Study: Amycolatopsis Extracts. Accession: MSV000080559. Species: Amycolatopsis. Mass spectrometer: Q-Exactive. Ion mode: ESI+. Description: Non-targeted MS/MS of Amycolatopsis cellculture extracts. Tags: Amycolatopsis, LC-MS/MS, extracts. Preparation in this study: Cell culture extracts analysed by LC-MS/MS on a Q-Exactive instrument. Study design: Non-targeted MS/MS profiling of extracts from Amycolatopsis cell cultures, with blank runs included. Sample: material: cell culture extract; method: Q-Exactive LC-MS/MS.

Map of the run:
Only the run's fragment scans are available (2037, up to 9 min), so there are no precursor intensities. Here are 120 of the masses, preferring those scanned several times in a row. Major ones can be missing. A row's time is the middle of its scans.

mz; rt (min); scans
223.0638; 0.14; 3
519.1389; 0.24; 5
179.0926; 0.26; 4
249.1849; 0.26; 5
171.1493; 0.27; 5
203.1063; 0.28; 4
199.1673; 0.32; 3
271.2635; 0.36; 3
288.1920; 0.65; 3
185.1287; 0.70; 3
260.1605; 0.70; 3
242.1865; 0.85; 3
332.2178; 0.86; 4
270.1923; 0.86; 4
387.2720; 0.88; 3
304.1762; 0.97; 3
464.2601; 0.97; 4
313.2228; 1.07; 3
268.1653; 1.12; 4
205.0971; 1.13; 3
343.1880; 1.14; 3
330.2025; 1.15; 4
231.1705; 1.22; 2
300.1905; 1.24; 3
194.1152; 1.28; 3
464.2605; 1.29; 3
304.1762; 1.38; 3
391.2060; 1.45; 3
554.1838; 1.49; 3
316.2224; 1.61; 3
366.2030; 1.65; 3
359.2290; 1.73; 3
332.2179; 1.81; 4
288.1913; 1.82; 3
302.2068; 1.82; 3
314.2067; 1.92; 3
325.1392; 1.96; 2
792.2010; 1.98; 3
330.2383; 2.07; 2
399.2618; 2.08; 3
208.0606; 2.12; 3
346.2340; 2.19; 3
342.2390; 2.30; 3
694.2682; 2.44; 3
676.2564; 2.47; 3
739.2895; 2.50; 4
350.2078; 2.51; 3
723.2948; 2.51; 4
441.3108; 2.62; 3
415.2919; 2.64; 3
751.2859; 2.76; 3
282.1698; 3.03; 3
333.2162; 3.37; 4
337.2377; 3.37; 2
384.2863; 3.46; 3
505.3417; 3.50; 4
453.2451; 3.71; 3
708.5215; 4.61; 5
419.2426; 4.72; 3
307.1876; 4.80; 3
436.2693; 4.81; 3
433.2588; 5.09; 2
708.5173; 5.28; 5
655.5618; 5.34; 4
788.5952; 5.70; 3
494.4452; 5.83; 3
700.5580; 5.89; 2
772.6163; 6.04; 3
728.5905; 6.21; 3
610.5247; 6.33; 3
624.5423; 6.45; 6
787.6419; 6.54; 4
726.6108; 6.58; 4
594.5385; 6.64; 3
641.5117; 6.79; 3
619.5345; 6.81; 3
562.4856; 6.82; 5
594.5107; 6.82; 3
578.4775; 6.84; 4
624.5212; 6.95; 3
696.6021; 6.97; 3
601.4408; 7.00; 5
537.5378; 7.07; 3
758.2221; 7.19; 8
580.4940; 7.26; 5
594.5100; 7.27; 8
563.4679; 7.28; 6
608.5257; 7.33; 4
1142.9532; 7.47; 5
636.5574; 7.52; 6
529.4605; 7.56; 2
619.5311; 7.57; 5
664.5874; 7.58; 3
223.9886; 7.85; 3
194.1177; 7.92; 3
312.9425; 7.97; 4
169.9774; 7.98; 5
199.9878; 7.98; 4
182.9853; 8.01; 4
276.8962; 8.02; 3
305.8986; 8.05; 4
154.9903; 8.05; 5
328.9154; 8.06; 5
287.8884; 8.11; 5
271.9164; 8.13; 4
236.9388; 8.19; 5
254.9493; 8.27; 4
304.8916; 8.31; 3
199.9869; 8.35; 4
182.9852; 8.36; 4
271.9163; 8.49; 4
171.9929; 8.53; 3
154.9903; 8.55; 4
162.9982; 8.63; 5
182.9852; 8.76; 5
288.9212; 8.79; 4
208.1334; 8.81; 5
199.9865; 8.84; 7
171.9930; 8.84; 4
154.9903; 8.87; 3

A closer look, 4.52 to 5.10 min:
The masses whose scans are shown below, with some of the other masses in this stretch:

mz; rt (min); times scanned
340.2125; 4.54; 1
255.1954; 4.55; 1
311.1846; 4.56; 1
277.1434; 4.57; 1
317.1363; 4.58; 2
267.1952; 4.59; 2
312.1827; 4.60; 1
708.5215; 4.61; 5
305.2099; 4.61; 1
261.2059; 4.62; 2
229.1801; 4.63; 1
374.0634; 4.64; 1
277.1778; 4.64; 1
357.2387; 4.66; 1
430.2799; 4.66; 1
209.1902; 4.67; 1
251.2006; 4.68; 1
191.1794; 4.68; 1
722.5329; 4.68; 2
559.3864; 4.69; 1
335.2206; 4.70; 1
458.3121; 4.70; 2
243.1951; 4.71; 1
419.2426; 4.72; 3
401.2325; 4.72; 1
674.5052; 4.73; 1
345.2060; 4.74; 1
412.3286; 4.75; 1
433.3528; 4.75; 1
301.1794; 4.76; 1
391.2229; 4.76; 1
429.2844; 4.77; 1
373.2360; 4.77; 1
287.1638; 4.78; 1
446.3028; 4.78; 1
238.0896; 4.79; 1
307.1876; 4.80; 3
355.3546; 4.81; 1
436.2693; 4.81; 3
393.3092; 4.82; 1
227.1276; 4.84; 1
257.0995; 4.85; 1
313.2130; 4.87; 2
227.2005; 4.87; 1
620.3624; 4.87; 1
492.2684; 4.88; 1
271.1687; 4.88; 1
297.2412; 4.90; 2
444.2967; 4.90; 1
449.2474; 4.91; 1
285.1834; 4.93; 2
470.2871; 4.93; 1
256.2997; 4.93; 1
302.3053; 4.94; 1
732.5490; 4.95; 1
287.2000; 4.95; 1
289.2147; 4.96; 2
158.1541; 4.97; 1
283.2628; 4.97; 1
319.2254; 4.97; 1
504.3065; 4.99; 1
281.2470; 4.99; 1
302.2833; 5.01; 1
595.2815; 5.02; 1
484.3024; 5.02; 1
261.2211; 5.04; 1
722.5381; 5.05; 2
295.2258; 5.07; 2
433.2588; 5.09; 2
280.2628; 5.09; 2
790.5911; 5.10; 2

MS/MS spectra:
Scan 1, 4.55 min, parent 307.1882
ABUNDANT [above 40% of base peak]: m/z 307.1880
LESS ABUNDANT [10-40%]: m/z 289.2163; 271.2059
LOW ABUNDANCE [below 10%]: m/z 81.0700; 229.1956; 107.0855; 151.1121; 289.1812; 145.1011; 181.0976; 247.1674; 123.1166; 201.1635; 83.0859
Tentative composition C16H28NaO4+. This ion alone may not settle the call.

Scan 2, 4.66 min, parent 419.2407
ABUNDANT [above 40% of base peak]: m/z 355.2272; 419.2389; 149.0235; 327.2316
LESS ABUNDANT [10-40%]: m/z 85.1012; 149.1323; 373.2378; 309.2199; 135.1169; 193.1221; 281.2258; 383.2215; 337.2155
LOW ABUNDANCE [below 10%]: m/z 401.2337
By mass alone: 149.1323 C11H17+, 135.1169 C10H15+, 85.1012 C6H13+. Formula: undetermined. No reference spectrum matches.

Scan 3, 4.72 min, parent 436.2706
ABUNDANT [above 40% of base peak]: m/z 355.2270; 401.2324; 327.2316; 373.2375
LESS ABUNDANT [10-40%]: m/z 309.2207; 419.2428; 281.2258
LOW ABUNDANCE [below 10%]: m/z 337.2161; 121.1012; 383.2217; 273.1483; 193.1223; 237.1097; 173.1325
[M+NH4]+ of C24H34O6; a weak lead is CC(C)C1=CC23CCC4C(C)(C(=O)O)CCCC4(C)C2CC1C(C(=O)O)C3C(=O)O or something close to it. Confidence 0.51.
Annotated peaks:
- m/z 419.2428 C24H35O6+ loss of NH3
- m/z 401.2324 C24H33O5+ loss of H2O + NH3
- m/z 383.2217 C24H31O4+ loss of 2 H2O + NH3
- m/z 373.2375 C23H33O4+ loss of CH5NO2
- m/z 355.2270 C23H31O3+
- m/z 337.2161 C23H29O2+
- m/z 327.2316 C22H31O2+
- m/z 309.2207 C22H29O+
- m/z 281.2258 C21H29+
- m/z 273.1483 C17H21O3+
- m/z 193.1223 C12H17O2+
- m/z 173.1325 C13H17+
- m/z 121.1012 C9H13+
Candidates for C24H34O6 [M+NH4]+, with the chance of each:
- CC(C)C1=CC23CCC4C(C)(C(=O)O)CCCC4(C)C2CC1C(C(=O)O)C3C(=O)O, p=0.36
- CC(C)C1=CC23CCC4C(C)(C(=O)O)CCCC4(C)C2CC1C(OC=O)C3C(=O)O, p=0.06
- CC(C)C12C=C3C(CC4C(C)(C(=O)O)CCCC4(C)C3CC1)C(C(=O)O)C2C(=O)O, p=0.04
- none of these, p=0.54

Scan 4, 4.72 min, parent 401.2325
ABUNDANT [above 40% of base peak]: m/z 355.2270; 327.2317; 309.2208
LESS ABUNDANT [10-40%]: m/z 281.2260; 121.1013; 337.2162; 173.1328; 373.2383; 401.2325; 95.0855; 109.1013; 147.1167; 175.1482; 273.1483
Composition C24H33O5+; not identified further. Confidence 1.00.
Annotated peaks:
- m/z 401.2325 precursor
- m/z 373.2383 C23H33O4+ loss of CO
- m/z 355.2270 C23H31O3+ loss of CH2O2
- m/z 337.2162 C23H29O2+ loss of CH2O2 + H2O
- m/z 327.2317 C22H31O2+ loss of C2H2O3
- m/z 309.2208 C22H29O+ loss of C2H4O4
- m/z 281.2260 C21H29+
- m/z 273.1483 C17H21O3+
- m/z 175.1482 C13H19+
- m/z 173.1328 C13H17+
- m/z 147.1167 C11H15+
- m/z 121.1013 C9H13+
- m/z 109.1013 C8H13+
- m/z 95.0855 C7H11+

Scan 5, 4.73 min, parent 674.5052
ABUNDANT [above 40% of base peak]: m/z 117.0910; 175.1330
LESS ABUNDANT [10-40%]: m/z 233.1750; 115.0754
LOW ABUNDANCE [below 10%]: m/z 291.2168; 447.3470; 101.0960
[M+NH4]+ of C33H68O12, probably PPG (11), CC(O)COC(C)COC(C)COC(C)COC(C)COC(C)COC(C)COC(C)COC(C)COC(C)COC(C)CO. Confidence 0.71. Class: Organooxygen compounds.
Annotated peaks:
- m/z 291.2168 C15H31O5+
- m/z 233.1750 C12H25O4+
- m/z 175.1330 C9H19O3+
- m/z 117.0910 C6H13O2+
- m/z 115.0754 C6H11O2+
- m/z 101.0960 C6H13O+
Candidates for C33H68O12 [M+NH4]+, with the chance of each:
- PPG (11), CC(O)COC(C)COC(C)COC(C)COC(C)COC(C)COC(C)COC(C)COC(C)COC(C)COC(C)CO, p=0.71
- none of these, p=0.29

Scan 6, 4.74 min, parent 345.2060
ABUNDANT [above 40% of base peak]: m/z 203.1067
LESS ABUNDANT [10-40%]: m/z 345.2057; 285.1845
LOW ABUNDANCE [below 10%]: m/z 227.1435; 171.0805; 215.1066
Likely formula C21H28O4 ([M+H]+, ion C21H29O4+). Confidence 0.99. Class: Prenol lipids.
Annotated peaks:
- m/z 345.2057 precursor
- m/z 285.1845 C19H25O2+ loss of C2H4O2
- m/z 227.1435 C16H19O+
- m/z 215.1066 C14H15O2+
- m/z 203.1067 C13H15O2+
- m/z 171.0805 C12H11O+
Candidates for C21H28O4 [M+H]+, with the chance of each:
- Methyl 15-hydroxy-7-oxodehydroabietate, COC(=O)C1(C)CCCC2(C)c3ccc(C(C)(C)O)cc3C(=O)CC12, p=0.38
- COC(=O)C1(C)CCCC2(C)c3cc(OC)c(C(C)=O)cc3CCC12, p=0.27
- COC(=O)C1(C)CCCC2(C)c3cc(O)c(C(C)C)cc3C(=O)CC12, p=0.05
- none of these, p=0.30

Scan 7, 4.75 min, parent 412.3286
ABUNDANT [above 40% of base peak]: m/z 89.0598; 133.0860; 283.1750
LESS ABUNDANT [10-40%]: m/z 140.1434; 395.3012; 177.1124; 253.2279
Composition C20H46NO7+; not identified further. Confidence 0.99. Class: Organooxygen compounds.
Annotated peaks:
- m/z 395.3012 C20H43O7+ loss of NH3
- m/z 283.1750 C12H27O7+
- m/z 177.1124 C8H17O4+
- m/z 133.0860 C6H13O3+
- m/z 89.0598 C4H9O2+

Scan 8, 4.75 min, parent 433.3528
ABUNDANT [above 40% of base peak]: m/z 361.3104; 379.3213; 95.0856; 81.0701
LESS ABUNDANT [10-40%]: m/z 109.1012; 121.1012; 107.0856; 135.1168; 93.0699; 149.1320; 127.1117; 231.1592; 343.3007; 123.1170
Likely formula C24H48O6 ([M+H]+, ion C24H49O6+). Confidence 0.74.
Annotated peaks:
- m/z 379.3213 C24H43O3+ loss of 3 H2O
- m/z 361.3104 C24H41O2+
- m/z 343.3007 C24H39O+
- m/z 231.1592 C12H23O4+
- m/z 149.1320 C11H17+
- m/z 135.1168 C10H15+
- m/z 127.1117 C8H15O+
- m/z 123.1170 C9H15+
- m/z 121.1012 C9H13+
- m/z 109.1012 C8H13+
- m/z 107.0856 C8H11+
- m/z 95.0856 C7H11+
- m/z 93.0699 C7H9+
- m/z 81.0701 C6H9+
Candidates for C24H48O6 [M+H]+, with the chance of each:
- CCCCCCCC(O)C(O)CCC(O)C(O)CCCCCCCCCCC(=O)O (in silico), p=0.06
- Tetrasclerol F, CCCCCCCCCC(O)C(O)CCC(O)C(O)CCCCCCCCC(=O)O, p=0.04
- none of these, p=0.90

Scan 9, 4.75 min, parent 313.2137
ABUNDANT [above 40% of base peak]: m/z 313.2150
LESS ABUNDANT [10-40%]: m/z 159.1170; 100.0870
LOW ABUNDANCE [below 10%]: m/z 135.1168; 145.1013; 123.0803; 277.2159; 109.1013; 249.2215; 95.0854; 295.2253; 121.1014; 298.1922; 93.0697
By mass alone: 159.1170 C12H15+, 145.1013 C11H13+, 135.1168 C10H15+, 121.1014 C9H13+, 109.1013 C8H13+, 100.0870 C4H10N3+, 95.0854 C7H11+, 93.0697 C7H9+. Formula: undetermined. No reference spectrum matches.

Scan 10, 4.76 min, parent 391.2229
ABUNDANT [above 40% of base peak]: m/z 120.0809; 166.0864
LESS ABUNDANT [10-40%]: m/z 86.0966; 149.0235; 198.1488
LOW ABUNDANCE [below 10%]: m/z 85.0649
Likely formula C21H30N2O5 ([M+H]+, ion C21H31N2O5+). Confidence 0.97. Class: Carboxylic acids and derivatives.
Annotated peaks:
- m/z 198.1488 C11H20NO2+
- m/z 166.0864 C9H12NO2+
- m/z 149.0235 C8H5O3+
- m/z 120.0809 C8H10N+
- m/z 86.0966 C5H12N+
- m/z 85.0649 C5H9O+
Candidates for C21H30N2O5 [M+H]+, with the chance of each:
- CC(C)CC(=O)C(=O)NC(CC(C)C)C(=O)NC(Cc1ccccc1)C(=O)O (in silico), p=0.09
- CCC(C)C(=O)C(=O)NC(CC(C)C)C(=O)NC(Cc1ccccc1)C(=O)O (in silico), p=0.03
- none of these, p=0.88

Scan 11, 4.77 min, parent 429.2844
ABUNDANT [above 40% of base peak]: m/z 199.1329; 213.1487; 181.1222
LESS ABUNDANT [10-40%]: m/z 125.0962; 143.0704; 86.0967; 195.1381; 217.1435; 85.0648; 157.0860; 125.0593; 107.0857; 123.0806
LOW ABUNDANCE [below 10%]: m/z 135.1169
By mass alone: 157.0860 C8H13O3+, 143.0704 C7H11O3+, 135.1169 C10H15+, 125.0962 C8H13O+, 123.0806 C8H11O+, 107.0857 C8H11+, 86.0967 C5H12N+, 85.0648 C5H9O+. Formula: undetermined. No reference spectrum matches.

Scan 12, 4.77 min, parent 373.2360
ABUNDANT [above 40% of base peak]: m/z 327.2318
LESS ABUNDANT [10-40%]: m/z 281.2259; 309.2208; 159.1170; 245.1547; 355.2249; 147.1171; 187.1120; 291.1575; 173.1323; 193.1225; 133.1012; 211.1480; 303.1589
Tentative composition C23H33O4+. Confidence 0.61.
Annotated peaks:
- m/z 327.2318 C22H31O2+ loss of CH2O2
- m/z 309.2208 C22H29O+ loss of CH2O2 + H2O
- m/z 303.1589 C18H23O4+ loss of C5H10
- m/z 281.2259 C21H29+ loss of C2H4O4
- m/z 245.1547 C16H21O2+
- m/z 211.1480 C16H19+
- m/z 193.1225 C12H17O2+
- m/z 187.1120 C13H15O+
- m/z 173.1323 C13H17+
- m/z 159.1170 C12H15+
- m/z 147.1171 C11H15+
- m/z 133.1012 C10H13+

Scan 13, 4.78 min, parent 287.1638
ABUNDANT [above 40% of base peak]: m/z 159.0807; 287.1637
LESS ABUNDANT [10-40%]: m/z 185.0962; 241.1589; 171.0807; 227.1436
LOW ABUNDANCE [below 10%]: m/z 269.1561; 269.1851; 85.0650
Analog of 1,4a-dimethyl-9-oxo-7-propan-2-yl-3,4,10,10a-tetrahydro-2H-phenanthrene-1-carboxylic acid (CC(C)c1ccc2c(c1)C(=O)CC1C(C)(C(=O)O)CCCC21C); mass difference -28.0313, -C2H4. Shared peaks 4, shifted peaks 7. Formula C18H22O3, [M+H]+. The link is tentative.
Annotated peaks:
- m/z 287.1637 precursor
- m/z 241.1589 C17H21O+ loss of CH2O2
- m/z 227.1436 C16H19O+ loss of C2H4O2
- m/z 185.0962 C13H13O+
- m/z 171.0807 C12H11O+
- m/z 159.0807 C11H11O+

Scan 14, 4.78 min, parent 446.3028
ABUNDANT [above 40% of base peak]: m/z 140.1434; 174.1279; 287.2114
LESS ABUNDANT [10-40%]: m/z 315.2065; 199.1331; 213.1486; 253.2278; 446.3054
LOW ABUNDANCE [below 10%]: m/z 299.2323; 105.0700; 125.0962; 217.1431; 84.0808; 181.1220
Tentative composition C25H40N3O4+. Confidence 0.85. Class: Carboxylic acids and derivatives.
Annotated peaks:
- m/z 446.3054 precursor
- m/z 315.2065 C19H27N2O2+
- m/z 299.2323 C16H31N2O3+
- m/z 287.2114 C18H27N2O+
- m/z 253.2278 C15H29N2O+
- m/z 217.1431 C11H21O4+
- m/z 213.1486 C12H21O3+
- m/z 199.1331 C11H19O3+
- m/z 181.1220 C11H17O2+
- m/z 174.1279 C12H16N+
- m/z 140.1434 C9H18N+
- m/z 125.0962 C8H13O+
- m/z 105.0700 C8H9+
- m/z 84.0808 C5H10N+

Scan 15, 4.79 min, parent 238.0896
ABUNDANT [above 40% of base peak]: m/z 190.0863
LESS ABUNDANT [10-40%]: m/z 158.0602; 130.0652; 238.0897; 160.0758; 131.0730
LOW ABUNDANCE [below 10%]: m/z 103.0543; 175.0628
Likely formula C12H15NO2S ([M+H]+, ion C12H16NO2S+). Confidence 0.72.
Annotated peaks:
- m/z 238.0897 precursor
- m/z 190.0863 C11H12NO2+ loss of CH4S
- m/z 160.0758 C10H10NO+ loss of C2H6OS
- m/z 158.0602 C10H8NO+
- m/z 131.0730 C9H9N+•
- m/z 130.0652 C9H8N+
- m/z 103.0543 C8H7+

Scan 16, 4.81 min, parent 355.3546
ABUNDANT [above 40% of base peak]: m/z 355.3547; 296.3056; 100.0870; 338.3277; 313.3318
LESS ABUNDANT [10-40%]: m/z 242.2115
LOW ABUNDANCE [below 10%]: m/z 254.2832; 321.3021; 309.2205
Likely formula C19H42N6 ([M+H]+, ion C19H43N6+). Confidence 0.95. Class: Organonitrogen compounds.
Annotated peaks:
- m/z 355.3547 precursor
- m/z 338.3277 C19H40N5+ loss of NH3
- m/z 313.3318 C18H41N4+ loss of CH2N2
- m/z 296.3056 C18H38N3+ loss of CH5N3
- m/z 100.0870 C4H10N3+
Candidates for C19H42N6 [M+H]+, with the chance of each:
- NC(N)=NCCCCCCCCCCCCCCCCCN=C(N)N (in silico), p=0.12
- none of these, p=0.88

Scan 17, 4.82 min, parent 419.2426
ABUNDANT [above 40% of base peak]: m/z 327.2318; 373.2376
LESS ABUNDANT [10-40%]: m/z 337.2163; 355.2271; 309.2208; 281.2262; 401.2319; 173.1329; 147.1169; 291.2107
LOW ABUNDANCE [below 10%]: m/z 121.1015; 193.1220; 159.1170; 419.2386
Composition C24H35O6+; not identified further. Confidence 1.00.
Annotated peaks:
- m/z 419.2386 precursor
- m/z 401.2319 C24H33O5+ loss of H2O
- m/z 373.2376 C23H33O4+ loss of CH2O2
- m/z 355.2271 C23H31O3+ loss of CH2O2 + H2O
- m/z 337.2163 C23H29O2+
- m/z 327.2318 C22H31O2+ loss of C2H4O4
- m/z 309.2208 C22H29O+
- m/z 291.2107 C22H27+
- m/z 281.2262 C21H29+
- m/z 193.1220 C12H17O2+
- m/z 173.1329 C13H17+
- m/z 159.1170 C12H15+
- m/z 147.1169 C11H15+
- m/z 121.1015 C9H13+

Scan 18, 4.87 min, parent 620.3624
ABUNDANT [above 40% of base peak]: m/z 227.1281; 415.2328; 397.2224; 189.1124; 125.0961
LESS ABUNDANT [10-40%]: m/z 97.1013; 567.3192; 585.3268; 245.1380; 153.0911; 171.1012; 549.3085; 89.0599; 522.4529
Tentative composition C30H54NO12+.
Annotated peaks:
- m/z 585.3268 C30H49O11+ loss of H2O + NH3
- m/z 567.3192 C30H47O10+ loss of 2 H2O + NH3
- m/z 549.3085 C30H45O9+
- m/z 415.2328 C21H35O8+
- m/z 397.2224 C21H33O7+
- m/z 245.1380 C12H21O5+
- m/z 227.1281 C12H19O4+
- m/z 189.1124 C9H17O4+
- m/z 171.1012 C9H15O3+
- m/z 153.0911 C9H13O2+
- m/z 125.0961 C8H13O+
- m/z 97.1013 C7H13+
- m/z 89.0599 C4H9O2+

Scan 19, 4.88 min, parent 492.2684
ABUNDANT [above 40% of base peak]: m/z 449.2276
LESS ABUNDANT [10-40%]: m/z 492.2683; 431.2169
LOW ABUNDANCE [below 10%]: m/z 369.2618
A weak lead: LPE 16:0;O, C21H44NO8P, [M+Na]+. Confidence 0.50.
Annotated peaks:
- m/z 492.2683 precursor
- m/z 449.2276 C19H39NaO8P+ loss of C2H5N
- m/z 431.2169 C19H37NaO7P+ loss of C2H7NO
- m/z 369.2618 C19H38NaO5+

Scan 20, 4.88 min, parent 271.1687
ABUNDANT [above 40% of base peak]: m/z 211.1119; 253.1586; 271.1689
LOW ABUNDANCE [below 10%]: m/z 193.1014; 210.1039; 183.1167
Composition C18H23O2+; not identified further. Confidence 1.00.
Annotated peaks:
- m/z 271.1689 precursor
- m/z 253.1586 C18H21O+ loss of H2O
- m/z 211.1119 C15H15O+ loss of C3H8O
- m/z 193.1014 C15H13+
- m/z 183.1167 C14H15+ loss of C4H8O2

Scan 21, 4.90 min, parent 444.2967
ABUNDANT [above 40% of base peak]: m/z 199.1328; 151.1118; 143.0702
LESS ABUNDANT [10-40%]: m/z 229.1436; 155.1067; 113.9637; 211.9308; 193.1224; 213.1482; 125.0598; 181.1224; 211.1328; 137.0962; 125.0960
Composition C23H42NO7+; not identified further. Confidence 0.99.
Annotated peaks:
- m/z 229.1436 C12H21O4+
- m/z 213.1482 C12H21O3+
- m/z 211.1328 C12H19O3+
- m/z 199.1328 C11H19O3+
- m/z 193.1224 C12H17O2+
- m/z 181.1224 C11H17O2+
- m/z 155.1067 C9H15O2+
- m/z 151.1118 C10H15O+
- m/z 143.0702 C7H11O3+
- m/z 137.0962 C9H13O+
- m/z 125.0960 C8H13O+
- m/z 125.0598 C7H9O2+

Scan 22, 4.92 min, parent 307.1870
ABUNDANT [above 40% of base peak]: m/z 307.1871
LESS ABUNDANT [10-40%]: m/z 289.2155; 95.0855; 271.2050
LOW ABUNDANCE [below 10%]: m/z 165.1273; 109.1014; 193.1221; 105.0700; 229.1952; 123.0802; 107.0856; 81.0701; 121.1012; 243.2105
Tentative composition C16H28NaO4+. This ion alone may not settle the call. Confidence 0.81.
Annotated peaks:
- m/z 307.1871 precursor
- m/z 193.1221 C12H17O2+
- m/z 165.1273 C11H17O+
- m/z 123.0802 C8H11O+
- m/z 121.1012 C9H13+
- m/z 109.1014 C8H13+
- m/z 107.0856 C8H11+
- m/z 105.0700 C8H9+
- m/z 95.0855 C7H11+
- m/z 81.0701 C6H9+

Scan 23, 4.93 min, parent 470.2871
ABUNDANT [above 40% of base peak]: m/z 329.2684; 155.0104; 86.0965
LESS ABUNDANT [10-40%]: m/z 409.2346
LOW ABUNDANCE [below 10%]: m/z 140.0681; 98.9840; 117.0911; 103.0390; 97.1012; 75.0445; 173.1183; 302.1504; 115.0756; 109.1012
Appears at about the same time as scan 19, and together they fit one molecule, C21H44NO8P, as [M+Na]+ there and [M+H]+ here. That would make the ion C21H45NO8P+.
Annotated peaks:
- m/z 409.2346 C19H38O7P+ loss of C2H7NO
- m/z 329.2684 C19H37O4+
- m/z 173.1183 C9H17O3+
- m/z 155.0104 C3H8O5P+
- m/z 117.0911 C6H13O2+
- m/z 115.0756 C6H11O2+
- m/z 109.1012 C8H13+
- m/z 103.0390 C4H7O3+
- m/z 98.9840 H4O4P+
- m/z 97.1012 C7H13+
- m/z 86.0965 C5H12N+
- m/z 75.0445 C3H7O2+
Candidates for C21H44NO8P [M+H]+, with the chance of each:
- NCCOP(=O)(O)OCC(O)COCCCCCCCCCCCCCCCC(=O)O (in silico), p=0.10
- none of these, p=0.90

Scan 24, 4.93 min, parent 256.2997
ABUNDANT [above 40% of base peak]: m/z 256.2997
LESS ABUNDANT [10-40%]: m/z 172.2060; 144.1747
Composition C17H38N+; not identified further. Confidence 1.00. Class: Organonitrogen compounds.
Annotated peaks:
- m/z 256.2997 precursor
- m/z 172.2060 C11H26N+ loss of C6H12
- m/z 144.1747 C9H22N+

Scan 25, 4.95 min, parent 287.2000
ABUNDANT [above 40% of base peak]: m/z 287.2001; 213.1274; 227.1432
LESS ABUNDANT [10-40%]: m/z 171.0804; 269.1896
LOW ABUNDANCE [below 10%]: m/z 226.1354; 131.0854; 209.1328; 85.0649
Composition C19H27O2+; not identified further. Confidence 1.00. Class: Prenol lipids.
Annotated peaks:
- m/z 287.2001 precursor
- m/z 269.1896 C19H25O+ loss of H2O
- m/z 227.1432 C16H19O+ loss of C3H8O
- m/z 213.1274 C15H17O+ loss of C4H10O
- m/z 209.1328 C16H17+
- m/z 171.0804 C12H11O+
- m/z 131.0854 C10H11+
- m/z 85.0649 C5H9O+

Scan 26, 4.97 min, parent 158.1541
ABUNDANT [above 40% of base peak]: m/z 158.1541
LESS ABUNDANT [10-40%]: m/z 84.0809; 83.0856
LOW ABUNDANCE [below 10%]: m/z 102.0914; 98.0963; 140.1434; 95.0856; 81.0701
Likely formula C9H19NO ([M+H]+, ion C9H20NO+). Confidence 0.95.
Annotated peaks:
- m/z 158.1541 precursor
- m/z 140.1434 C9H18N+ loss of H2O
- m/z 102.0914 C5H12NO+ loss of C4H8
- m/z 98.0963 C6H12N+ loss of C3H8O
- m/z 95.0856 C7H11+
- m/z 84.0809 C5H10N+ loss of C4H10O
- m/z 83.0856 C6H11+ loss of C3H9NO
- m/z 81.0701 C6H9+

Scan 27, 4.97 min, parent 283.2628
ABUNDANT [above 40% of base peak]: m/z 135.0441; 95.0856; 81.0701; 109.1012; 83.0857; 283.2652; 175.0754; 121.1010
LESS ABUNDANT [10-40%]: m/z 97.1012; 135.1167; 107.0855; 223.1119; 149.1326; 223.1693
Composition C18H35O2+; not identified further. Confidence 1.00. Class: Fatty Acyls. May be an in-source fragment.
Annotated peaks:
- m/z 283.2652 precursor
- m/z 149.1326 C11H17+
- m/z 135.1167 C10H15+
- m/z 121.1010 C9H13+
- m/z 109.1012 C8H13+
- m/z 107.0855 C8H11+
- m/z 97.1012 C7H13+
- m/z 95.0856 C7H11+
- m/z 83.0857 C6H11+
- m/z 81.0701 C6H9+

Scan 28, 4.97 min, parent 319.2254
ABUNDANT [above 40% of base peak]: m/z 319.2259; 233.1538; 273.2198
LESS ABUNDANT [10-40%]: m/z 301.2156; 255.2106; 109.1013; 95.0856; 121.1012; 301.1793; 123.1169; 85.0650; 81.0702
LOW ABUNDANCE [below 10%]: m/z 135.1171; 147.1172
Tentative composition C18H32NaO3+. This ion alone may not settle the call. Confidence 0.64.
Annotated peaks:
- m/z 319.2259 precursor
- m/z 273.2198 C17H30NaO+ loss of CH2O2
- m/z 147.1172 C11H15+
- m/z 135.1171 C10H15+
- m/z 123.1169 C9H15+
- m/z 121.1012 C9H13+
- m/z 109.1013 C8H13+
- m/z 95.0856 C7H11+
- m/z 85.0650 C5H9O+
- m/z 81.0702 C6H9+

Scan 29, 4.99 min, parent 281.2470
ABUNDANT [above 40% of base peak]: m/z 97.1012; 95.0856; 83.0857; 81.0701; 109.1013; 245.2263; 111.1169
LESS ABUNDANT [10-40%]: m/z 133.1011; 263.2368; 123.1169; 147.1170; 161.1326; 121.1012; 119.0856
Composition C18H33O2+; not identified further. Confidence 1.00. Class: Fatty Acyls.
Annotated peaks:
- m/z 263.2368 C18H31O+ loss of H2O
- m/z 245.2263 C18H29+ loss of 2 H2O
- m/z 147.1170 C11H15+
- m/z 133.1011 C10H13+
- m/z 123.1169 C9H15+
- m/z 121.1012 C9H13+
- m/z 119.0856 C9H11+
- m/z 111.1169 C8H15+
- m/z 109.1013 C8H13+
- m/z 97.1012 C7H13+
- m/z 95.0856 C7H11+
- m/z 83.0857 C6H11+
- m/z 81.0701 C6H9+

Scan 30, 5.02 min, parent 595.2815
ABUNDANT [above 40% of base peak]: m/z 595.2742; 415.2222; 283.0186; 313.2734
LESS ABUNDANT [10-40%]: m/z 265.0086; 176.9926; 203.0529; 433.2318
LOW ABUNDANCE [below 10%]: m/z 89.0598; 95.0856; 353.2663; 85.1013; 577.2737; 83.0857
By mass alone: 95.0856 C7H11+, 89.0598 C4H9O2+, 85.1013 C6H13+, 83.0857 C6H11+. Formula: undetermined. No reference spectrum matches.

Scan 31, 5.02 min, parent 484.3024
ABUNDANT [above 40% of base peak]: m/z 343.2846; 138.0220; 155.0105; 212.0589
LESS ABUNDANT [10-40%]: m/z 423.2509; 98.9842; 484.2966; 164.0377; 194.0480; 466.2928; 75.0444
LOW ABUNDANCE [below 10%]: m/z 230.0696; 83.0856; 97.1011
A weak lead: LPE 17:0;O, C22H46NO8P, [M+H]+. This scan alone may not settle the call. Confidence 0.67.
Annotated peaks:
- m/z 466.2928 C22H45NO7P+ loss of H2O
- m/z 423.2509 C20H40O7P+ loss of C2H7NO
- m/z 343.2846 C20H39O4+
- m/z 212.0589 C10H13O3P+•
- m/z 155.0105 C3H8O5P+
- m/z 98.9842 H4O4P+
- m/z 97.1011 C7H13+
- m/z 83.0856 C6H11+
- m/z 75.0444 C3H7O2+

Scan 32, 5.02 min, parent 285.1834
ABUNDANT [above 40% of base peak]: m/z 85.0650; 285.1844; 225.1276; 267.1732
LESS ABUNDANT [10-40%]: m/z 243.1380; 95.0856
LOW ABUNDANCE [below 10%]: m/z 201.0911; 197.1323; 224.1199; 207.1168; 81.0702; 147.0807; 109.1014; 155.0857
Composition C19H25O2+; not identified further. Confidence 1.00.
Annotated peaks:
- m/z 285.1844 precursor
- m/z 243.1380 C16H19O2+ loss of C3H6
- m/z 225.1276 C16H17O+ loss of C3H8O
- m/z 207.1168 C16H15+
- m/z 201.0911 C13H13O2+ loss of C6H12
- m/z 197.1323 C15H17+ loss of C4H8O2
- m/z 155.0857 C12H11+
- m/z 147.0807 C10H11O+
- m/z 109.1014 C8H13+
- m/z 95.0856 C7H11+
- m/z 85.0650 C5H9O+
- m/z 81.0702 C6H9+

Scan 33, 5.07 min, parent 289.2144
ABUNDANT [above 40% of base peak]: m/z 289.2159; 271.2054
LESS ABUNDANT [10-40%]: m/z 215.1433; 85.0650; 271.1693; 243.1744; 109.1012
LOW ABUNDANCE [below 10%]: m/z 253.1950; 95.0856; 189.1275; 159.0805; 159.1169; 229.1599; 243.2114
Composition C19H29O2+; not identified further. Confidence 1.00.
Annotated peaks:
- m/z 289.2159 precursor
- m/z 271.2054 C19H27O+ loss of H2O
- m/z 253.1950 C19H25+ loss of 2 H2O
- m/z 243.2114 C18H27+ loss of CH2O2
- m/z 243.1744 C17H23O+ loss of C2H6O
- m/z 229.1599 C16H21O+ loss of C3H8O
- m/z 215.1433 C15H19O+ loss of C4H10O
- m/z 189.1275 C13H17O+
- m/z 159.1169 C12H15+
- m/z 159.0805 C11H11O+
- m/z 109.1012 C8H13+
- m/z 95.0856 C7H11+
- m/z 85.0650 C5H9O+

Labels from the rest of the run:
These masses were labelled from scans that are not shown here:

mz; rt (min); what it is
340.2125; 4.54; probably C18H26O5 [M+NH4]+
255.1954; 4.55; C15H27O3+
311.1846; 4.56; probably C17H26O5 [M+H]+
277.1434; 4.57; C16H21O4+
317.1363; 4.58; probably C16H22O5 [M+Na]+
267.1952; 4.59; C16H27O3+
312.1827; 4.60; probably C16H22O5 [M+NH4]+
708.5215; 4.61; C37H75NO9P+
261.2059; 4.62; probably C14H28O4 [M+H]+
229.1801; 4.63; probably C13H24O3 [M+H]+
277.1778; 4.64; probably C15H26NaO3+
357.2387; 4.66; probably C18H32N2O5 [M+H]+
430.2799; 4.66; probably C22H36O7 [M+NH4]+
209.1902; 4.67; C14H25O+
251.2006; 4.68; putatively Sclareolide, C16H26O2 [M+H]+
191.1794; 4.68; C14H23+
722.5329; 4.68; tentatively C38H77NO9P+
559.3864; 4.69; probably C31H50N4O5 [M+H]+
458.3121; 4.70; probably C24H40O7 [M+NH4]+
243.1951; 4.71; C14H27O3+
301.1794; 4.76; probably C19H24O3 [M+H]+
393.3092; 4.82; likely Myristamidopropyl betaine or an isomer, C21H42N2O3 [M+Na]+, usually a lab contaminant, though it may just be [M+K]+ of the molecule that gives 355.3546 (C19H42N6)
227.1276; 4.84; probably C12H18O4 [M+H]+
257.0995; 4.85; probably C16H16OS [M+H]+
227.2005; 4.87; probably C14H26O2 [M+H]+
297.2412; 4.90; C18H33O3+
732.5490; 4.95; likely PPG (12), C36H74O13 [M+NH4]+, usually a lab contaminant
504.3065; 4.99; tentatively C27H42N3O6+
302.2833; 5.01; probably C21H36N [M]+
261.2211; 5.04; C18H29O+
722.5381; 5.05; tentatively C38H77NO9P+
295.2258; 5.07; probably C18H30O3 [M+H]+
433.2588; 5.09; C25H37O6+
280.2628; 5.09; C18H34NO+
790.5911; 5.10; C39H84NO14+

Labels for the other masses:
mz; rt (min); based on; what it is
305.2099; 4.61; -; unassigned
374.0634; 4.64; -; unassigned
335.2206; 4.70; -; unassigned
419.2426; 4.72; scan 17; C24H35O6+
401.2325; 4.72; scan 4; C24H33O5+
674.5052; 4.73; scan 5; likely PPG (11), C33H68O12 [M+NH4]+, usually a lab contaminant
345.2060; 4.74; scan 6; probably C21H28O4 [M+H]+
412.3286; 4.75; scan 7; C20H46NO7+
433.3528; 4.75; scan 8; probably C24H48O6 [M+H]+
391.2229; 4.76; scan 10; probably C21H30N2O5 [M+H]+
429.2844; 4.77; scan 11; unassigned
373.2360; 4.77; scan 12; tentatively C23H33O4+
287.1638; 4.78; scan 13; probably C18H22O3 [M+H]+
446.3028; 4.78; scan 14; tentatively C25H40N3O4+
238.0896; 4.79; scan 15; probably C12H15NO2S [M+H]+
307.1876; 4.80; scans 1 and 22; tentatively C16H28NaO4+
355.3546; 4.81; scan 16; probably C19H42N6 [M+H]+
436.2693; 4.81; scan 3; tentatively CC(C)C1=CC23CCC4C(C)(C(=O)O)CCCC4(C)C2CC1C(C(=O)O)C3C(=O)O or an isomer, C24H34O6 [M+NH4]+
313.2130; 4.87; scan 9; unassigned
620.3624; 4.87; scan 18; tentatively C30H54NO12+
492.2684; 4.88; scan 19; tentatively LPE 16:0;O, C21H44NO8P [M+Na]+
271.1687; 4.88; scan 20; C18H23O2+
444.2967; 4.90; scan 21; C23H42NO7+
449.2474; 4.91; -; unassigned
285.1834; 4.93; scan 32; C19H25O2+
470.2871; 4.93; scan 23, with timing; probably [M+H]+ of the molecule that gives 492.2684 (tentatively LPE 16:0;O)
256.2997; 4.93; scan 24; C17H38N+
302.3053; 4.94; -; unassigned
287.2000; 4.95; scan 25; C19H27O2+
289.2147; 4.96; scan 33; C19H29O2+
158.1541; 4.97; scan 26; probably C9H19NO [M+H]+
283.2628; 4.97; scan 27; C18H35O2+
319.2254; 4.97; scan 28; tentatively C18H32NaO3+
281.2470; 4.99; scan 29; C18H33O2+
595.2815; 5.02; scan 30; unassigned
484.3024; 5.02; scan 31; tentatively LPE 17:0;O, C22H46NO8P [M+H]+

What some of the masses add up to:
- At 4.88 min, 2 masses probably come from one molecule, tentatively LPE 16:0;O (C21H44NO8P): 492.2684 [M+Na]+ and 470.2871 [M+H]+.